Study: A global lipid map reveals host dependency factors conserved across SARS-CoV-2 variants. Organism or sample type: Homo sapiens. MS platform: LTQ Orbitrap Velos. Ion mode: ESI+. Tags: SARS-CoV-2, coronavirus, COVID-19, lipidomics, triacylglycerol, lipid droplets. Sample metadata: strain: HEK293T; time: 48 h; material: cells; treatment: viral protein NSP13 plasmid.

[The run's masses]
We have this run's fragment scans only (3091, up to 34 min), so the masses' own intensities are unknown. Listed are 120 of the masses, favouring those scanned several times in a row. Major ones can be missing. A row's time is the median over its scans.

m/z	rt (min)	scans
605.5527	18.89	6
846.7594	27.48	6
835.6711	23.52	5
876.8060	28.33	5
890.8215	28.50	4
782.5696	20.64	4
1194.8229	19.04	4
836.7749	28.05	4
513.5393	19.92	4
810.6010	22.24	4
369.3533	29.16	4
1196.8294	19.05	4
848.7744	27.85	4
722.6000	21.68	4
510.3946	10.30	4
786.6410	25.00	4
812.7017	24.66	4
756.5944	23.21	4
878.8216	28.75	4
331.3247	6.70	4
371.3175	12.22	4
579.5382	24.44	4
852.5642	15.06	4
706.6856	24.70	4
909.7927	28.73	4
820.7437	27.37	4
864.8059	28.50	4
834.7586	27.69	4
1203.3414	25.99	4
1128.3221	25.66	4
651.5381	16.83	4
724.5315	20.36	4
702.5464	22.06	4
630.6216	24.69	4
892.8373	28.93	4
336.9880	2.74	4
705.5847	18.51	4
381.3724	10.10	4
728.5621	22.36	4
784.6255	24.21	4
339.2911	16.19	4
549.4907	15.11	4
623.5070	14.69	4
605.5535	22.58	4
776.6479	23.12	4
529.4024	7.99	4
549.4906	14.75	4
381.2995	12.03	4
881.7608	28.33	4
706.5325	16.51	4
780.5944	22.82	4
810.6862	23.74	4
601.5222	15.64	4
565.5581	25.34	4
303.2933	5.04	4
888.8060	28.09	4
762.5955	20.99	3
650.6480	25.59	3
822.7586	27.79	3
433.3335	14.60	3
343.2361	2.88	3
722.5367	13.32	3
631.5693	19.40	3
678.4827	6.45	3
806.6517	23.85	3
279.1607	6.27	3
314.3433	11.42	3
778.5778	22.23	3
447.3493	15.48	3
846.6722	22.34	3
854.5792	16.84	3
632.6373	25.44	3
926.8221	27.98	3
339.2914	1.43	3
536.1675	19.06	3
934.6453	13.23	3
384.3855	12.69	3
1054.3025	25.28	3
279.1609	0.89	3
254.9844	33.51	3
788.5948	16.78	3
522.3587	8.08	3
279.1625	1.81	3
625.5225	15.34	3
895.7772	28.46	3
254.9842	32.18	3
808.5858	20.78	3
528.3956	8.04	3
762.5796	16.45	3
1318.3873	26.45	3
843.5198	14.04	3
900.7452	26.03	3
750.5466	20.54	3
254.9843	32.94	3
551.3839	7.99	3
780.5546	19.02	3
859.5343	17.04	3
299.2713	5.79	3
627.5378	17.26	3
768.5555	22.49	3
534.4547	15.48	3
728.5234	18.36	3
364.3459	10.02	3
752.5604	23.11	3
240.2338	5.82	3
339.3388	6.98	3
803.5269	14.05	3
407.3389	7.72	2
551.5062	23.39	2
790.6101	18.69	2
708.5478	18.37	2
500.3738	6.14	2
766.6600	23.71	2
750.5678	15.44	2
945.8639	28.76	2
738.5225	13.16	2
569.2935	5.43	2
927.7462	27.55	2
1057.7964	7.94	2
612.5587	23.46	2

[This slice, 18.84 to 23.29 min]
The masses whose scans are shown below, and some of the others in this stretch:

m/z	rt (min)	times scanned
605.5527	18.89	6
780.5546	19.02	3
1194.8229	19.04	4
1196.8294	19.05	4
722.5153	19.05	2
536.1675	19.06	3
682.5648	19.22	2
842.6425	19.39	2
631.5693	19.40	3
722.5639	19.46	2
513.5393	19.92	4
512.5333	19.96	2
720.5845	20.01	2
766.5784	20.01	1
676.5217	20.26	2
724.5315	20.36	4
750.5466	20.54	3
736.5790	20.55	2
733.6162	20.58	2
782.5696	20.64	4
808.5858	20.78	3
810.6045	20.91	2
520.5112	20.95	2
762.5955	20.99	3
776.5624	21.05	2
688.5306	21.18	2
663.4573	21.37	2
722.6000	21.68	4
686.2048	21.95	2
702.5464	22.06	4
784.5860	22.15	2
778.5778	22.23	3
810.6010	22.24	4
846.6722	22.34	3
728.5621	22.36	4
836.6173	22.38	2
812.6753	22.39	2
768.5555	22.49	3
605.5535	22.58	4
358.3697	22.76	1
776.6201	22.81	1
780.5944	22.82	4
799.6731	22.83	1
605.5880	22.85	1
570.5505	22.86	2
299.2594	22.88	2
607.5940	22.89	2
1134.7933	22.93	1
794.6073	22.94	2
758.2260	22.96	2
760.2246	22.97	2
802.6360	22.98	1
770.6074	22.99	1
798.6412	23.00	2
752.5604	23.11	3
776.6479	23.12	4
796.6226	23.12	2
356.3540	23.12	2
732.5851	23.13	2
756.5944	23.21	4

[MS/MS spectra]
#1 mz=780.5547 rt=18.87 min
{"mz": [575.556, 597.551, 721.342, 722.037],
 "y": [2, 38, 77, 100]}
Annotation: Ion formula probably C42H80NNaO8P+. A better scan would help confirm this. Some main peaks are unassigned, so the spectrum may be mixed.

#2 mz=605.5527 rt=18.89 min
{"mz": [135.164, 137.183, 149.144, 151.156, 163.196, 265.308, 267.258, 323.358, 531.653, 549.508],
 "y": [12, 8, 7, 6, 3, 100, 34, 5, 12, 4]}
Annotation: Composition C39H73O4+; not identified further. A better scan would help confirm this. Some main peaks are unassigned, so the spectrum may be mixed.

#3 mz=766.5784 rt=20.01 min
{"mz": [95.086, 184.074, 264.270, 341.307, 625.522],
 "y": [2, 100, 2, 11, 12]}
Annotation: [M+H]+ of PC O-36:5, C44H80NO7P (rule-based lipid annotation). Only the total of carbons and double bonds is known.

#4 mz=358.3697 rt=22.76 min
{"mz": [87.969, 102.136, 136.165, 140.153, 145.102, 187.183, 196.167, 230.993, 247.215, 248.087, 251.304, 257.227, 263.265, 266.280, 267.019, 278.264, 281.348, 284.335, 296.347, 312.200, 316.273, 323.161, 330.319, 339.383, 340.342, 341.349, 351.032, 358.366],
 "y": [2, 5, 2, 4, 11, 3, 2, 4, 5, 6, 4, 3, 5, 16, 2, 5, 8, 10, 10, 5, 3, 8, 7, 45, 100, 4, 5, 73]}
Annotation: Ion formula probably C22H48NO2+.

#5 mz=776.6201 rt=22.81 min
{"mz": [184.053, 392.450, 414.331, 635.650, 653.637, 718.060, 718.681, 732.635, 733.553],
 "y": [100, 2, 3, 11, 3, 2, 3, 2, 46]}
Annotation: A weak lead: PC 35:0, C43H86NO8P, [M+H]+. (p = 0.67)

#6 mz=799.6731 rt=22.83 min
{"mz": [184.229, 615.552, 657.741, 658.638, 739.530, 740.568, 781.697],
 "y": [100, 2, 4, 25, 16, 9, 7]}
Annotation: Composition C46H92N2O6P+; not identified further. A better scan would help confirm this. Some main peaks are unassigned, so the spectrum may be mixed.

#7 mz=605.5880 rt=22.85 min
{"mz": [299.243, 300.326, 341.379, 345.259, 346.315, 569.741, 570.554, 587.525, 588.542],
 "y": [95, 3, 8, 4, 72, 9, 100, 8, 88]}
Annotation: Reads as inorganic or metal-containing ion. A better scan would help confirm this. (p = 0.78)

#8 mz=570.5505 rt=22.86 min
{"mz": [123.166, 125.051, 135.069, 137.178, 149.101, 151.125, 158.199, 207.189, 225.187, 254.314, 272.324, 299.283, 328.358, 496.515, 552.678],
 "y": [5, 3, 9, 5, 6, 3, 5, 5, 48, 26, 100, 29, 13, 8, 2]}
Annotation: Ion formula probably C35H72NO4+. A better scan would help confirm this. Some main peaks are unassigned, so the spectrum may be mixed.

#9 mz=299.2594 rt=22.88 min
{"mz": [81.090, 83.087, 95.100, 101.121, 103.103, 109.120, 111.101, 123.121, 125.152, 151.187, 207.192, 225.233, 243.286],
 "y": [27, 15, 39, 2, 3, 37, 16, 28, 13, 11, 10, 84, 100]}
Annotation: Composition C18H35O3+; not identified further. A better scan would help confirm this. Some main peaks are unassigned, so the spectrum may be mixed.

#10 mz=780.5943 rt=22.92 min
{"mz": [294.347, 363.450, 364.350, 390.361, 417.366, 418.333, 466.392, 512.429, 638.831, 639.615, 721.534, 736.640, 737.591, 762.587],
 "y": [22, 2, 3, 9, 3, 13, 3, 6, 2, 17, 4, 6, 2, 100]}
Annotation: Peaks explained: 762.587 C45H81NO6P+, 418.333 C26H44NO3+, 390.361 C22H48NO4+. Ion formula probably C45H83NO7P+. (p = 0.73)

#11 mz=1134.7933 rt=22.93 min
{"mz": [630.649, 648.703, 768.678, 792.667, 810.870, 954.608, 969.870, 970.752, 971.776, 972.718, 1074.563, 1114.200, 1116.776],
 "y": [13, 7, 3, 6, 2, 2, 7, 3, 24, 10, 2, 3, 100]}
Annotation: Ion formula probably C60H112NO18+. A better scan would help confirm this.

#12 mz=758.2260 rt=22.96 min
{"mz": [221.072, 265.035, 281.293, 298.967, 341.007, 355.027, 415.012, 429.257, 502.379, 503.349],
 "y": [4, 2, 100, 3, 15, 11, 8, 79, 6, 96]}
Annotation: Reads as siloxane background ion. A better scan would help confirm this. (p = 0.93)

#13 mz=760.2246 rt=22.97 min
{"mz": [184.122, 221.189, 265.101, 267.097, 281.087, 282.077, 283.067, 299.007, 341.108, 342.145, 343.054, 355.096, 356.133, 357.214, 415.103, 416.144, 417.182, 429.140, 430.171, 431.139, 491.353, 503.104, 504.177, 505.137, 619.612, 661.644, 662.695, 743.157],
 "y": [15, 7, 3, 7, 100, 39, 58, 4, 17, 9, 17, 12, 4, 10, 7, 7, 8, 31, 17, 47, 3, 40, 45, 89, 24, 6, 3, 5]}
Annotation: Reads as siloxane background ion. A better scan would help confirm this. (p = 0.93)

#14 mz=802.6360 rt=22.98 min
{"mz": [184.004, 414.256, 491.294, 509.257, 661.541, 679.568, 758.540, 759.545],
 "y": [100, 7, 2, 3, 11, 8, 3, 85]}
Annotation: Ion formula probably C45H89NO8P+. A better scan would help confirm this.

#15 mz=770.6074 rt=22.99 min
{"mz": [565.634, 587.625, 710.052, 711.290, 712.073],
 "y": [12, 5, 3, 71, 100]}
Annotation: Ion formula probably C42H86NNaO7P+. A better scan would help confirm this. Some main peaks are unassigned, so the spectrum may be mixed.

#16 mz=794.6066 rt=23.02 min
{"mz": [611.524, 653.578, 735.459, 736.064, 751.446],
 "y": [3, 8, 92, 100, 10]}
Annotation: Composition C44H86NNaO7P+; not identified further. A better scan would help confirm this. Some main peaks are unassigned, so the spectrum may be mixed.

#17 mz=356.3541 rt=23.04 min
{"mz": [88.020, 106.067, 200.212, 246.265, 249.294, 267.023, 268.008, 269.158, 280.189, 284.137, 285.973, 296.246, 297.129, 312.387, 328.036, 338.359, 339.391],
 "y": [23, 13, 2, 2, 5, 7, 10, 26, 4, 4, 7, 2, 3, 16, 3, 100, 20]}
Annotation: Ion formula probably C22H46NO2+. Some main peaks are unassigned, so the spectrum may be mixed.

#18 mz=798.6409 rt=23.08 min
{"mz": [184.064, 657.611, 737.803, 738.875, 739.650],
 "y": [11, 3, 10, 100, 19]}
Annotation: Ion formula probably C46H89NO7P+. A better scan would help confirm this. Some main peaks are unassigned, so the spectrum may be mixed.

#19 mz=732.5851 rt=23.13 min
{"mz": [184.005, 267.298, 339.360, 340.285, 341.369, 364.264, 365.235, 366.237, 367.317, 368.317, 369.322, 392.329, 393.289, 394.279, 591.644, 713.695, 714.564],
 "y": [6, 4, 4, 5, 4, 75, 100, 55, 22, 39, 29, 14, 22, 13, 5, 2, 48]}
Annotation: Ion formula probably C41H81NO7P+. What was isolated is the M+2 isotope of that ion. (p = 0.56)

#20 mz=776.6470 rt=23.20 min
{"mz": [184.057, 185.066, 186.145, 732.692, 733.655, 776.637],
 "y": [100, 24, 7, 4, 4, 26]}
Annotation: Ion formula probably C44H89NO7P+. What was isolated is the M+2 isotope of that ion.

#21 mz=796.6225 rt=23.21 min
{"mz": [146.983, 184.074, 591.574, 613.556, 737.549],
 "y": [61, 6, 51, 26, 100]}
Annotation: Losses from the precursor: C3H9N to 737.549. Assigned product ions: 737.549 C41H79NaO7P+, 613.556 C39H74NaO3+, 146.983 C2H5NaO4P+. Ion formula probably C44H88NNaO7P+. (p = 0.80) Class: Glycerophospholipids.

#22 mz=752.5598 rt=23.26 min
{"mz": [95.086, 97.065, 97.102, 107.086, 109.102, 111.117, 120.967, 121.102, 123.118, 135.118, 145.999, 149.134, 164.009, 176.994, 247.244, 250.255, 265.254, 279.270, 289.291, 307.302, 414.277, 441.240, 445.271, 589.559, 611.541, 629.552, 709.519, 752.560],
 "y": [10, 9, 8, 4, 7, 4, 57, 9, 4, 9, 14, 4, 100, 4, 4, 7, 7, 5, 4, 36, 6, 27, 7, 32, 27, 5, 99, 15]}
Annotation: Losses from the precursor: C2H8NO4P to 611.541. Likely formula C41H80NO7P ([M+Na]+, ion C41H80NNaO7P+). A better scan would help confirm this. (p = 0.72)

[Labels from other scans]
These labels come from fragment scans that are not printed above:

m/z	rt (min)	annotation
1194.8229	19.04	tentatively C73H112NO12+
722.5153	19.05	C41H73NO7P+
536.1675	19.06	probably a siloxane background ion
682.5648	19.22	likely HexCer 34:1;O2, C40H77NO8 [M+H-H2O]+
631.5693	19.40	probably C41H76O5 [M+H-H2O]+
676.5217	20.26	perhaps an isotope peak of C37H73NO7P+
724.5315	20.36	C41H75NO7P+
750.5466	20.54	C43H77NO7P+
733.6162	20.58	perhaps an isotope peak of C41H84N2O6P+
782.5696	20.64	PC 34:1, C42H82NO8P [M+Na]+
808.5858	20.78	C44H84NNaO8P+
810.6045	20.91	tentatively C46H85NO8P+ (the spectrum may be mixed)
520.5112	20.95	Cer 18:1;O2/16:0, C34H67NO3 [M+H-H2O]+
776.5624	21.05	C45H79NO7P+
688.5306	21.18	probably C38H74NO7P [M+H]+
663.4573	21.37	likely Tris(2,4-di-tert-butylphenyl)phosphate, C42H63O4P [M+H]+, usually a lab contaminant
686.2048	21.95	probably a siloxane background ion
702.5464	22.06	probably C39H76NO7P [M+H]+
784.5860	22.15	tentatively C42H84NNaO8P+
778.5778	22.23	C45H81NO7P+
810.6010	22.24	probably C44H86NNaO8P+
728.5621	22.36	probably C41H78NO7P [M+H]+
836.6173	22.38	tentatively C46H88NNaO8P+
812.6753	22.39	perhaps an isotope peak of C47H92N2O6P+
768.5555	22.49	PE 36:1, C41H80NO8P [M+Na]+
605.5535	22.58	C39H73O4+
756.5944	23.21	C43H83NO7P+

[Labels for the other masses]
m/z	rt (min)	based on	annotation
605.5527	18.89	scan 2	probably C39H73O4+ (the spectrum may be mixed)
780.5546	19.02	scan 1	tentatively C42H80NNaO8P+ (the spectrum may be mixed)
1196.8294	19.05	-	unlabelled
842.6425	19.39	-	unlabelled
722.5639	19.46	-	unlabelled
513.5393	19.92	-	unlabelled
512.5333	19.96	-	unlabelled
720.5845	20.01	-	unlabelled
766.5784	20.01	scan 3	PC O-36:5, C44H80NO7P [M+H]+
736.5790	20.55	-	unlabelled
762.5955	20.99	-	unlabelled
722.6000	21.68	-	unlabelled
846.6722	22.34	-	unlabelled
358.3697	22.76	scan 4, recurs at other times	tentatively C22H48NO2+ (perhaps background, or a peak's tail)
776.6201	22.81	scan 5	tentatively PC 35:0, C43H86NO8P [M+H]+
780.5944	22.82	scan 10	tentatively C45H83NO7P+
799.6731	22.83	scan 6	probably C46H92N2O6P+ (the spectrum may be mixed)
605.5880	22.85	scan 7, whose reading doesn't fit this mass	unlabelled
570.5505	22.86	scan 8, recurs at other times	tentatively C35H72NO4+ (the spectrum may be mixed) (perhaps background, or a peak's tail)
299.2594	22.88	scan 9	probably C18H35O3+ (the spectrum may be mixed)
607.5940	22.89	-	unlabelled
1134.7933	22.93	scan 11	tentatively C60H112NO18+
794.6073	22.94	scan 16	probably C44H86NNaO7P+ (the spectrum may be mixed)
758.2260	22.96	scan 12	probably a siloxane background ion
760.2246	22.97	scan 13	probably a siloxane background ion
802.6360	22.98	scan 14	tentatively C45H89NO8P+
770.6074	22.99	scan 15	tentatively C42H86NNaO7P+ (the spectrum may be mixed)
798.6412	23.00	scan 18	tentatively C46H89NO7P+ (the spectrum may be mixed)
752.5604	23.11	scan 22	probably C41H80NO7P [M+Na]+
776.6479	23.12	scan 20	perhaps an isotope peak of C44H89NO7P+
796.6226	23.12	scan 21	tentatively C44H88NNaO7P+
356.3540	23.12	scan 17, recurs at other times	tentatively C22H46NO2+ (the spectrum may be mixed) (perhaps background, or a peak's tail)
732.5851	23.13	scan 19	perhaps an isotope peak of C41H81NO7P+